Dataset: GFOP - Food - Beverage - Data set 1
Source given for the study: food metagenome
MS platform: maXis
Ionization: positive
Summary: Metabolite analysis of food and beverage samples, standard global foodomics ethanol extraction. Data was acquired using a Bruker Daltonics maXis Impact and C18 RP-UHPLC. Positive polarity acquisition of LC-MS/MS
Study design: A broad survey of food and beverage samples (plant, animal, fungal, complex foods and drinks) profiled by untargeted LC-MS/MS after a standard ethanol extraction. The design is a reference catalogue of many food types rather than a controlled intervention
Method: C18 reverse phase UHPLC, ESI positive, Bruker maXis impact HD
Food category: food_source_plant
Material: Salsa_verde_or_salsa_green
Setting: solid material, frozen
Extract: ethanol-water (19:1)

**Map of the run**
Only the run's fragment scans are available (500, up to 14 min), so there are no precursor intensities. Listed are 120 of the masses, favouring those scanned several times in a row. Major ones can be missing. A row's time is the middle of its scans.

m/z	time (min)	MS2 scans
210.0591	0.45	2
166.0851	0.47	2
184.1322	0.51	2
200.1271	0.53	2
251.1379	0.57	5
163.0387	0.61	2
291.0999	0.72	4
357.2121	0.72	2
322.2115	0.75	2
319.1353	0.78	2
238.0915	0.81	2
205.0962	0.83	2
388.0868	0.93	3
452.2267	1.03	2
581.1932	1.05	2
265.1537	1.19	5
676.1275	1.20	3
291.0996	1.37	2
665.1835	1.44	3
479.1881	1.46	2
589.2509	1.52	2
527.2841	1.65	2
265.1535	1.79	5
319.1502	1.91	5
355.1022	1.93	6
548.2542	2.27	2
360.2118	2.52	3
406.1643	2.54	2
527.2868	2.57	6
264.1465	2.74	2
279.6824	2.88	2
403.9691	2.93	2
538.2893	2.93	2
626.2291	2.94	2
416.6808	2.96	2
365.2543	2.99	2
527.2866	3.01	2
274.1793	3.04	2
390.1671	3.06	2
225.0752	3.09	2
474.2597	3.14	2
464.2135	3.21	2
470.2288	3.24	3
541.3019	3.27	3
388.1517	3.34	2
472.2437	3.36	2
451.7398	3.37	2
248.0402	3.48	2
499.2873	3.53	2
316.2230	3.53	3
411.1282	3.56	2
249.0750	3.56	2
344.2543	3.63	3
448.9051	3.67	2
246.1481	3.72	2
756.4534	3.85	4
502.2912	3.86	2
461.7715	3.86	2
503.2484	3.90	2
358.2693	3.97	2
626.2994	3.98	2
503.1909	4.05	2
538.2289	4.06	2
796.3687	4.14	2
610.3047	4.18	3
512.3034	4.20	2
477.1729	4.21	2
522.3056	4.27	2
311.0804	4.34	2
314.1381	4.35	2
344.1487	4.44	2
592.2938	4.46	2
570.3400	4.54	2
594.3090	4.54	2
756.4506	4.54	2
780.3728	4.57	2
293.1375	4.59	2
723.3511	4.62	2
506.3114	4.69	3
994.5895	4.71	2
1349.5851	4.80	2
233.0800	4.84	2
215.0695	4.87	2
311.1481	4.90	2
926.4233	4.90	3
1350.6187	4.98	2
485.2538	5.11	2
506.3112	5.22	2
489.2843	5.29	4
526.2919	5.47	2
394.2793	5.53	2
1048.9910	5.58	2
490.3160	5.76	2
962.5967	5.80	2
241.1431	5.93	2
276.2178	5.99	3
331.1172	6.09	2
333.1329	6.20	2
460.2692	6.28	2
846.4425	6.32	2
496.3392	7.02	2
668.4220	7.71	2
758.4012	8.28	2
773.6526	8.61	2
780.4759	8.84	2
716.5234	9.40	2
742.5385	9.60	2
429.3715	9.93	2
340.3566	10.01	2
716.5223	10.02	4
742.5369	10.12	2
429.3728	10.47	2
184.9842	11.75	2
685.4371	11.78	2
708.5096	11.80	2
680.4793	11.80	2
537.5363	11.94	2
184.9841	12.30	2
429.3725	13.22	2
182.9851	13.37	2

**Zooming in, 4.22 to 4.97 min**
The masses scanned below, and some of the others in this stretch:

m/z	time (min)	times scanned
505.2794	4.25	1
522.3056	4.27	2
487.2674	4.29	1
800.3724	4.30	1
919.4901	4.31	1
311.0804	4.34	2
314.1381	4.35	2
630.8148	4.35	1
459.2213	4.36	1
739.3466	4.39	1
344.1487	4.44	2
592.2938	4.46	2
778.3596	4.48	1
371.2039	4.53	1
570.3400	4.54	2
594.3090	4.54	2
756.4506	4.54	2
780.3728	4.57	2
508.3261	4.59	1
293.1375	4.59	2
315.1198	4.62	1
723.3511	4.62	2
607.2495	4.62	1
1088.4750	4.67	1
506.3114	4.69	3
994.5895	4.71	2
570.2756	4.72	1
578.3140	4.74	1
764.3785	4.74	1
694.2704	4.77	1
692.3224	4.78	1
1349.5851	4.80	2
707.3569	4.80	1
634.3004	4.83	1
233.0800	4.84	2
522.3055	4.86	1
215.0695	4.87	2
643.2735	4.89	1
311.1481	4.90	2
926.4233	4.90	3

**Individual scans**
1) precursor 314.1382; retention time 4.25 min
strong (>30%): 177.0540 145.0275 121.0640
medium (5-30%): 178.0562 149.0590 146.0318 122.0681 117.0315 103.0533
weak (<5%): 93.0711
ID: Putatively feruloyltyramine (C18H19NO4, [M+H]+): COc1cc(C=CC(O)=NCCc2ccc(O)cc2)ccc1O. Class: Phenols.
Peak formulas, by exact mass:
103.0533: C8H7+
121.0640: C8H9O+ (piece *CCc1ccc(O)cc1)
145.0275: C9H5O2+
149.0590: C9H9O2+ (piece *C=Cc1ccc(O)c(OC)c1)
177.0540: C10H9O3+

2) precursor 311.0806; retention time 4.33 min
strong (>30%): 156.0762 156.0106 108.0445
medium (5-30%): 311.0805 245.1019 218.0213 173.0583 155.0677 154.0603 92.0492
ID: C12H14N4O4S, seen as [M+H]+. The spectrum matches Sulfadimethoxine, c1cc(S(=O)(=O)Nc2cc(OC)nc(OC)n2)ccc1N (MSI level 2). The spectrum does not separate it from Sulfadoxine (COc1ncnc(NS(=O)(=O)c2ccc(N)cc2)c1OC). (Benzene and substituted derivatives).
Peak formulas, by exact mass:
92.0492: C6H6N+
108.0445: C6H6NO+
154.0603: C6H8N3O2+
156.0106: C6H6NO2S+
156.0762: C6H10N3O2+
218.0213: C6H8N3O4S+
245.1019: C12H13N4O2+
311.0805: C12H15N4O4S+ precursor

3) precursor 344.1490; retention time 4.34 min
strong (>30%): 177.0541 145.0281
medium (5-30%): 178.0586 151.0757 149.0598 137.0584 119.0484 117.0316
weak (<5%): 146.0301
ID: [M+H]+, C19H21NO5, COc1cc(C=CC(O)=NCCc2ccc(O)c(OC)c2)ccc1O, n-feruloyl-3-methoxytyramine [level 2] No standard was run, so an isomer is possible. Class: Phenylpropanoids and polyketides > Cinnamic acids and derivatives.
Peak formulas, by exact mass:
119.0484: C8H7O+
145.0281: C9H5O2+
149.0598: C9H9O2+
177.0541: C10H9O3+

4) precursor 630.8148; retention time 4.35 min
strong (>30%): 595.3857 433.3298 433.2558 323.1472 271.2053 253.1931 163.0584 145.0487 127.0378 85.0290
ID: Fragments with one fitting formula: 85.0290 C4H5O2+. No confident formula. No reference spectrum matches.

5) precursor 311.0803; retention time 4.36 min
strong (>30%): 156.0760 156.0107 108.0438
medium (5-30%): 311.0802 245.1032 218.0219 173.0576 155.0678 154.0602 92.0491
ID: Likely Sulfadimethoxine, COc1cc(NS(=O)(=O)c2ccc(N)cc2)nc(OC)n1 (C12H14N4O4S, [M+H]+). Likely class: Benzene and substituted derivatives.
Candidates for C12H14N4O4S [M+H]+, with the chance of each:
Sulfadimethoxine, COc1cc(NS(=O)(=O)c2ccc(N)cc2)nc(OC)n1: 0.79
sulphamoprine, COc1cc(OC)nc(NS(=O)(=O)c2ccc(N)cc2)n1: 0.09
Sulfadoxine, COc1ncnc(NS(=O)(=O)c2ccc(N)cc2)c1OC: 0.05
other: 0.07
Peak formulas, by exact mass:
92.0491: C6H6N+ (piece *c1ccc(N)cc1)
108.0438: C6H6NO+
154.0602: C6H8N3O2+ (piece *Nc1cc(OC)nc(OC)n1)
156.0107: C6H6NO2S+ (piece *S(=O)(=O)c1ccc(N)cc1)
156.0760: C6H10N3O2+ (piece *Nc1cc(OC)nc(OC)n1)
218.0219: C6H8N3O4S+ (piece *S(=O)(=O)Nc1cc(OC)nc(OC)n1)
245.1032: C12H13N4O2+
311.0802: C12H15N4O4S+ precursor

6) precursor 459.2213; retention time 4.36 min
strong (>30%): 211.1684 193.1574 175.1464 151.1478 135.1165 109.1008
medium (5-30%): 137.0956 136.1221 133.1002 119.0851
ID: Tentatively CC1=CC(=O)CC(C)(C)C1CCC(C)OC1OC(COC(=O)CC(=O)O)C(O)C(O)C1O or a related isomer (C22H34O10, [M+H]+). Likely class: Fatty Acyls.
Peak formulas, by exact mass:
109.1008: C8H13+
119.0851: C9H11+
133.1002: C10H13+
135.1165: C10H15+
137.0956: C9H13O+
151.1478: C11H19+
175.1464: C13H19+
193.1574: C13H21O+
211.1684: C13H23O2+

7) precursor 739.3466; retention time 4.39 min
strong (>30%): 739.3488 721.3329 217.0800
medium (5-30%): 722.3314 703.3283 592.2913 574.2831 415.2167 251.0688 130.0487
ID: Losses from the precursor: H2O to 721.3329. Fragments with one fitting formula: 130.0487 C5H8NO3+. Ranked ion formulas (unconfirmed): C42H51ClF3N2O4+ 0.47; C41H51F3N2O5P+ 0.47. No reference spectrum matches.

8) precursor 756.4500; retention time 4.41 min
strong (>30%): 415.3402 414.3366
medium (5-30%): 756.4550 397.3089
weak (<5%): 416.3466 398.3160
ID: Ion C39H66NO13+, likely [M+H]+ of C39H65NO13; structure open. Likely class: Steroids and steroid derivatives.
Peak formulas, by exact mass:
397.3089: C27H41O2+
414.3366: C27H44NO2+
756.4550: C39H66NO13+ precursor

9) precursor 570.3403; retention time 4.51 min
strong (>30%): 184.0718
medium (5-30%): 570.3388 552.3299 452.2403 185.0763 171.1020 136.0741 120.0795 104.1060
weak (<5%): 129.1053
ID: A weak lead: LPC 18:1;O3, C26H52NO10P, [M+H]+. This scan alone may not settle the call.
Peak formulas, by exact mass:
104.1060: C5H14NO+
120.0795: C8H10N+
136.0741: C8H10NO+
184.0718: C5H15NO4P+
452.2403: C20H39NO8P+
552.3299: C26H51NO9P+
570.3388: C26H53NO10P+ precursor

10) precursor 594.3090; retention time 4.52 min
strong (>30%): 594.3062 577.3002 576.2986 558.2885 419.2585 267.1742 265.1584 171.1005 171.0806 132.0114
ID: Losses from the precursor: H2O to 576.2986, 2 H2O to 558.2885. Ranked ion formulas (unconfirmed): C31H48NO8S+ 0.30. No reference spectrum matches.

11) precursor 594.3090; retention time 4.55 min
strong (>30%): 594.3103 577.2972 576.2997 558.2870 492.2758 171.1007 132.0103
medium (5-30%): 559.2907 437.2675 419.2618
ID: Losses from the precursor: 2 H2O to 558.2870. Ranked ion formulas (unconfirmed): C31H48NO8S+ 0.27. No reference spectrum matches.

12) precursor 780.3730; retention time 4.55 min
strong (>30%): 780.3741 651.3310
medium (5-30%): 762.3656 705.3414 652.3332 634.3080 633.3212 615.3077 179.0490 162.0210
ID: Losses from the precursor: C2H5NO2 to 705.3414, C5H7NO3 to 651.3310. No confident formula. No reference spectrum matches.

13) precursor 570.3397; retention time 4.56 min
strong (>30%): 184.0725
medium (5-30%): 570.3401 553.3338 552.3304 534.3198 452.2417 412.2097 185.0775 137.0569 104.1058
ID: A weak lead: LPC 18:1;O3, C26H52NO10P, [M+H]+.
Peak formulas, by exact mass:
104.1058: C5H14NO+
184.0725: C5H15NO4P+
412.2097: C17H35NO8P+
534.3198: C26H49NO8P+
552.3304: C26H51NO9P+
570.3401: C26H53NO10P+ precursor

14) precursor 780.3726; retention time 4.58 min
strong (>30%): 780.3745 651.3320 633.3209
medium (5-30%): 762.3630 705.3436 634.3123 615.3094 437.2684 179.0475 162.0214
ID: Losses from the precursor: H2O to 762.3630, C5H7NO3 to 651.3320, C6H10O4 to 634.3123. No confident formula. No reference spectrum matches.

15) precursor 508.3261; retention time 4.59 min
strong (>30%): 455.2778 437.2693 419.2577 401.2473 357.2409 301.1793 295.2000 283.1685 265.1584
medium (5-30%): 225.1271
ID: Composition C28H46NO7+; not identified further. Likely class: Steroids and steroid derivatives.
Peak formulas, by exact mass:
225.1271: C16H17O+
265.1584: C19H21O+
301.1793: C19H25O3+
357.2409: C23H33O3+
419.2577: C28H35O3+
437.2693: C28H37O4+
455.2778: C28H39O5+

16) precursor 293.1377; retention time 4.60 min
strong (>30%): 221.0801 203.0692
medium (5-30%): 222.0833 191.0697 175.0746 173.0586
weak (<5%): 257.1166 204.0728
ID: Composition C16H21O5+; not identified further. Likely class: Benzopyrans.
Candidates for C16H20O5 [M+H]+, with the chance of each:
Coriandrone B, COc1cc2c(c3c1CC(O)C(C)(C)O3)C(=O)OC(C)C2: 0.15
C=C(C)C(O)Cc1c(OC)cc2c(c1O)C(=O)OC(C)C2: 0.07
COc1cc2c(c(O)c1CC1OC1(C)C)C(=O)OC(C)C2 (in silico): 0.05
Coriandrone A, COc1cc2c(c3c1CC(C(C)(C)O)O3)C(=O)OC(C)C2: 0.05
other: 0.68
Peak formulas, by exact mass:
173.0586: C11H9O2+
175.0746: C11H11O2+
191.0697: C11H11O3+
203.0692: C12H11O3+
221.0801: C12H13O4+
257.1166: C16H17O3+

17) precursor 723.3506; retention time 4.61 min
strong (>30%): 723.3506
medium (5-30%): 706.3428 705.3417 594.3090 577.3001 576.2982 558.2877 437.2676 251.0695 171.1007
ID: Losses from the precursor: C5H7NO3 to 594.3090. No confident formula. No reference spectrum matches.

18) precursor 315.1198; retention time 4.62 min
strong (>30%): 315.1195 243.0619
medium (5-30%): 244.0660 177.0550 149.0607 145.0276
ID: Best ion formula, uncertain: C18H19O5+. This scan alone may not settle the call. Some main peaks are unassigned, so the spectrum may be mixed.

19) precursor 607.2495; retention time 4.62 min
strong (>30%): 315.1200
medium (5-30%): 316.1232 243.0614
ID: Composition C32H40NaO10+; not identified further. Likely class: Benzopyrans. Another ion of the same compound would help confirm this.
Peak formulas, by exact mass:
243.0614: C12H12NaO4+

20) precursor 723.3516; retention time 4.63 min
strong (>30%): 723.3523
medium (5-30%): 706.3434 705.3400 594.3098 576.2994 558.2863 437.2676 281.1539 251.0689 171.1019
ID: Losses from the precursor: H2O to 705.3400, C5H7NO3 to 594.3098. No confident formula. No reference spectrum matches.

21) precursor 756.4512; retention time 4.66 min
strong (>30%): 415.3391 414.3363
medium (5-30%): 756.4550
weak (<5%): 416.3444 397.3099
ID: Ion C39H66NO13+, likely [M+H]+ of C39H65NO13; structure open. Likely class: Steroids and steroid derivatives.
Peak formulas, by exact mass:
397.3099: C27H41O2+
414.3363: C27H44NO2+
756.4550: C39H66NO13+ precursor

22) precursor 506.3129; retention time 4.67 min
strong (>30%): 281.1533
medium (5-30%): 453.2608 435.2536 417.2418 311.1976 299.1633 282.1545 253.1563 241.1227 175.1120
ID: Ion C28H44NO7+, likely [M+NH4]+ of C28H40O7; structure open. Likely class: Steroids and steroid derivatives.
Peak formulas, by exact mass:
175.1120: C12H15O+
241.1227: C16H17O2+
253.1563: C18H21O+
299.1633: C19H23O3+
311.1976: C21H27O2+
417.2418: C28H33O3+
435.2536: C28H35O4+
453.2608: C28H37O5+

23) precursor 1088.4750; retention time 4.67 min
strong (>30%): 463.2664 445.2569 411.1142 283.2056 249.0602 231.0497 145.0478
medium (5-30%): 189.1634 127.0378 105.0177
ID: Fragments with one fitting formula: 105.0177 C3H5O4+. No confident formula. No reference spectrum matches.

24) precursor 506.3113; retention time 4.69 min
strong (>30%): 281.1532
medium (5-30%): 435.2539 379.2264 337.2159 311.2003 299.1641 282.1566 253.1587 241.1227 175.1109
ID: Ion C28H44NO7+, likely [M+NH4]+ of C28H40O7; structure open.

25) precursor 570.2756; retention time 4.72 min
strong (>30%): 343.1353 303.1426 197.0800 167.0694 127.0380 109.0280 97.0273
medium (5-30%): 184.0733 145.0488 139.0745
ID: Composition C24H44NO14+; not identified further.
Peak formulas, by exact mass:
97.0273: C5H5O2+
109.0280: C6H5O2+
127.0380: C6H7O3+
139.0745: C8H11O2+
145.0488: C6H9O4+
167.0694: C9H11O3+
197.0800: C10H13O4+
303.1426: C14H23O7+

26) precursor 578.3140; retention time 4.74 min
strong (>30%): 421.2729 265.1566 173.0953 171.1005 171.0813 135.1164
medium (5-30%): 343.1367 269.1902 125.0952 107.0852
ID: Fragments with one fitting formula: 135.1164 C10H15+, 107.0852 C8H11+. No confident formula. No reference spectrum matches.

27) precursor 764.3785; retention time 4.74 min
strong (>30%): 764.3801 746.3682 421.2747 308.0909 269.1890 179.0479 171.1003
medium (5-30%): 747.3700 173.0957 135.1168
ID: Best ion formula, uncertain: C38H58N3O11S+.
Peak formulas, by exact mass:
135.1168: C10H15+
171.1003: C9H15O3+
173.0957: C12H13O+
269.1890: C19H25O+
746.3682: C38H56N3O10S+
747.3700: C38H57N3O10S+•
764.3801: C38H58N3O11S+ precursor

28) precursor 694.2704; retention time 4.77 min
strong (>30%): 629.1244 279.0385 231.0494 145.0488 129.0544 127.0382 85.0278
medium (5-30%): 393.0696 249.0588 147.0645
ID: Fragments with one fitting formula: 129.0544 C6H9O3+, 85.0278 C4H5O2+. No confident formula. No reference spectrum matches.

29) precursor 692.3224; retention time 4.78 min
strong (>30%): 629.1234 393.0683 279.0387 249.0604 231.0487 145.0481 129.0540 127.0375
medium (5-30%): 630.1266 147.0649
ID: No confident formula. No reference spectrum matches.

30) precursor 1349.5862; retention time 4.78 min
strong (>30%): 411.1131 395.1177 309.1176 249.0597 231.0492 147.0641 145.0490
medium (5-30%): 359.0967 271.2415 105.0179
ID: Fragments with one fitting formula: 105.0179 C3H5O4+. No confident formula. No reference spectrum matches.

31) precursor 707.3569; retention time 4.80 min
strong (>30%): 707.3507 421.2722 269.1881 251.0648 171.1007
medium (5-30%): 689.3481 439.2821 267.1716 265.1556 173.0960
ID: No confident formula. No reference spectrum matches.

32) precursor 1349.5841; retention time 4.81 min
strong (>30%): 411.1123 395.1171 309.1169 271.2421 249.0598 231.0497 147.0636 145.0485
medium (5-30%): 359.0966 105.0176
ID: Fragments with one fitting formula: 105.0176 C3H5O4+. No confident formula. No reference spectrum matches.

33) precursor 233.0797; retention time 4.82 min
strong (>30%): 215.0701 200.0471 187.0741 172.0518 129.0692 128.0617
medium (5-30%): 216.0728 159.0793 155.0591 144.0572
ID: Composition C13H13O4+; not identified further.
Peak formulas, by exact mass:
128.0617: C10H8+•
129.0692: C10H9+
144.0572: C10H8O+•
159.0793: C11H11O+
172.0518: C11H8O2+•
187.0741: C12H11O2+
200.0471: C12H8O3+•
215.0701: C13H11O3+

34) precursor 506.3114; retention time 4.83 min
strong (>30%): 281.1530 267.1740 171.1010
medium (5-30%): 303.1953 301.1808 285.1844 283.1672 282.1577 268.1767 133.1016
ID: Ion C28H44NO7+, likely [M+NH4]+ of C28H40O7; structure open. This scan alone may not settle the call.
Peak formulas, by exact mass:
171.1010: C9H15O3+
267.1740: C19H23O+
283.1672: C19H23O2+
285.1844: C19H25O2+
303.1953: C19H27O3+

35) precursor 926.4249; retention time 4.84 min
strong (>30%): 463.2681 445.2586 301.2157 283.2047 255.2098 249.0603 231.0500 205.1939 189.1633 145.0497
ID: Best ion formula, uncertain: C41H68NO22+. Another ion of the same compound would help confirm this.
Peak formulas, by exact mass:
145.0497: C6H9O4+
189.1633: C14H21+
205.1939: C15H25+
231.0500: C9H11O7+
249.0603: C9H13O8+
255.2098: C19H27+
283.2047: C20H27O+
301.2157: C20H29O2+
463.2681: C26H39O7+

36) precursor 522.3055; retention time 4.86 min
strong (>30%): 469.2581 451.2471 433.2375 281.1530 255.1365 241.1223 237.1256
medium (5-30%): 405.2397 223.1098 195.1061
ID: Best ion formula, uncertain: C28H44NO8+. Likely class: Steroids and steroid derivatives.
Peak formulas, by exact mass:
223.1098: C16H15O+
237.1256: C17H17O+
241.1223: C16H17O2+
255.1365: C17H19O2+
281.1530: C19H21O2+
405.2397: C27H33O3+
433.2375: C28H33O4+
451.2471: C28H35O5+
469.2581: C28H37O6+

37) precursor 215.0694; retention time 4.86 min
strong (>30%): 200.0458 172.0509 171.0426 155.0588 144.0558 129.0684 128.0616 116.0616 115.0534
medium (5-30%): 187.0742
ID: Composition C13H11O3+; not identified further.
Peak formulas, by exact mass:
115.0534: C9H7+
116.0616: C9H8+•
128.0616: C10H8+•
129.0684: C10H9+
144.0558: C10H8O+•
171.0426: C11H7O2+
172.0509: C11H8O2+•
187.0742: C12H11O2+
200.0458: C12H8O3+•

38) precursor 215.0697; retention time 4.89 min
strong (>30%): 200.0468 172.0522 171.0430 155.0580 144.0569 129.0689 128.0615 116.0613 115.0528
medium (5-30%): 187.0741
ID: Composition C13H11O3+; not identified further.
Candidates for C13H10O3 [M+H]+, with the chance of each:
6-Methoxy-benzo[de]chromen-3-one, COc1ccc2c3c(cccc13)OCC2=O: 0.09
9-methoxy-7-methylidenefuro[3,2-g]chromene, C=C1C=Cc2cc3ccoc3c(OC)c2O1: 0.05
COc1c2c(cc3ccc(=O)oc13)C=CC2 (in silico): 0.04
other: 0.82
Peak formulas, by exact mass:
115.0528: C9H7+
116.0613: C9H8+•
128.0615: C10H8+•
129.0689: C10H9+
144.0569: C10H8O+•
171.0430: C11H7O2+
187.0741: C12H11O2+
200.0468: C12H8O3+•

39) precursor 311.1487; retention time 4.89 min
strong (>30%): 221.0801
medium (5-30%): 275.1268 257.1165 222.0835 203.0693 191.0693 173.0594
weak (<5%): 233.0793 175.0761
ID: Ion C16H23O6+, likely [M+H]+ of C16H22O6; structure open.
Peak formulas, by exact mass:
191.0693: C11H11O3+
221.0801: C12H13O4+
233.0793: C13H13O4+
257.1165: C16H17O3+
275.1268: C16H19O4+

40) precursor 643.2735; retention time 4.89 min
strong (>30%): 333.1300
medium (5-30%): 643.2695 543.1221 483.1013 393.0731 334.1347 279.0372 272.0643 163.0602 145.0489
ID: Appears at about the same time as scan 39, and the two masses fit one molecule, C16H22O6, as [M+H]+ there and [2M+Na]+ here. That would make the ion C32H44NaO12+.
Peak formulas, by exact mass:
145.0489: C6H9O4+
163.0602: C6H11O5+
272.0643: C13H13NaO5+•
643.2695: C32H44NaO12+ precursor

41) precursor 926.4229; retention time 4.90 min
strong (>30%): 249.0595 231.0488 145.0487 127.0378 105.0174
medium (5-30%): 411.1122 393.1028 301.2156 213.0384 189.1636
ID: Best ion formula, uncertain: C41H68NO22+. Another ion of the same compound would help confirm this.
Peak formulas, by exact mass:
105.0174: C3H5O4+
127.0378: C6H7O3+
145.0487: C6H9O4+
189.1636: C14H21+
213.0384: C9H9O6+
231.0488: C9H11O7+
249.0595: C9H13O8+
301.2156: C20H29O2+

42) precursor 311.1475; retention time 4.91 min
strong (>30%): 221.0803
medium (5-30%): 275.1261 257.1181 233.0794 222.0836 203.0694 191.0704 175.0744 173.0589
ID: Ion C16H23O6+, likely [M+H]+ of C16H22O6; structure open.
Peak formulas, by exact mass:
175.0744: C11H11O2+
191.0704: C11H11O3+
221.0803: C12H13O4+
233.0794: C13H13O4+
275.1261: C16H19O4+

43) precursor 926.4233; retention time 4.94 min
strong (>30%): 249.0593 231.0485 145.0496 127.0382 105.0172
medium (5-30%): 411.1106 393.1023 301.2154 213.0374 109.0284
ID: Best ion formula, uncertain: C41H68NO22+. Another ion of the same compound would help confirm this.
Peak formulas, by exact mass:
105.0172: C3H5O4+
109.0284: C6H5O2+
127.0382: C6H7O3+
145.0496: C6H9O4+
213.0374: C9H9O6+
231.0485: C9H11O7+
249.0593: C9H13O8+
301.2154: C20H29O2+
393.1023: C15H21O12+
411.1106: C15H23O13+

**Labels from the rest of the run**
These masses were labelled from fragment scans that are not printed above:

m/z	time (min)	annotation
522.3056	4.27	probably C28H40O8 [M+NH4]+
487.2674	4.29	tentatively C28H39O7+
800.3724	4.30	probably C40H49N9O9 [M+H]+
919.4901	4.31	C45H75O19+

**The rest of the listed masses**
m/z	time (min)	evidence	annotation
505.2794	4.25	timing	probably [M+H]+ of the molecule that gives 522.3056 (C28H40O8)
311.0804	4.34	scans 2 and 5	putatively Sulfadimethoxine or an isomer, C12H14N4O4S [M+H]+, often an added standard
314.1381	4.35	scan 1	putatively feruloyltyramine, C18H19NO4 [M+H]+
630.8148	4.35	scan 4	unassigned
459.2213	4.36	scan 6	tentatively CC1=CC(=O)CC(C)(C)C1CCC(C)OC1OC(COC(=O)CC(=O)O)C(O)C(O)C1O or an isomer, C22H34O10 [M+H]+
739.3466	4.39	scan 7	unassigned
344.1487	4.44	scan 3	putatively n-feruloyl-3-methoxytyramine, C19H21NO5 [M+H]+
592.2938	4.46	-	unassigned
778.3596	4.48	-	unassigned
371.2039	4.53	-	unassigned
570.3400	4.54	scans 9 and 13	tentatively LPC 18:1;O3, C26H52NO10P [M+H]+
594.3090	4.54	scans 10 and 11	unassigned
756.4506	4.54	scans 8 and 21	probably C39H65NO13 [M+H]+
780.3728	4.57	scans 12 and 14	unassigned
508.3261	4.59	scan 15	C28H46NO7+
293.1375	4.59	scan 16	C16H21O5+
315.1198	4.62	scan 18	tentatively C18H19O5+ (the spectrum may be mixed)
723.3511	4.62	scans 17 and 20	unassigned
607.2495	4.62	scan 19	probably C32H40NaO10+
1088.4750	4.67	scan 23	unassigned
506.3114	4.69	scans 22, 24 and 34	probably C28H40O7 [M+NH4]+
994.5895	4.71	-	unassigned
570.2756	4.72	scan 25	C24H44NO14+
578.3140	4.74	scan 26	unassigned
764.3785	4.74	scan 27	tentatively C38H58N3O11S+
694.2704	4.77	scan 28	unassigned
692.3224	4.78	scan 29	unassigned
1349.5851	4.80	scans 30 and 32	unassigned
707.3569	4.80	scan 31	unassigned
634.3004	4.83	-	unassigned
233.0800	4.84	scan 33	C13H13O4+
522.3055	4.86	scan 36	tentatively C28H44NO8+
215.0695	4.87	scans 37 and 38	C13H11O3+
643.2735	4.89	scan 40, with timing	probably [2M+Na]+ of the molecule that gives 311.1481 (C16H22O6)
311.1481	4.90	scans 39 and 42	probably C16H22O6 [M+H]+
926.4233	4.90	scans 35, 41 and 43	tentatively C41H68NO22+

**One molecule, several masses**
- At 4.27 min, 2 masses probably come from one molecule, C28H40O8: 522.3056 [M+NH4]+ and 505.2794 [M+H]+.
- At 4.90 min, 2 masses probably come from one molecule, C16H22O6: 311.1481 [M+H]+ and 643.2735 [2M+Na]+.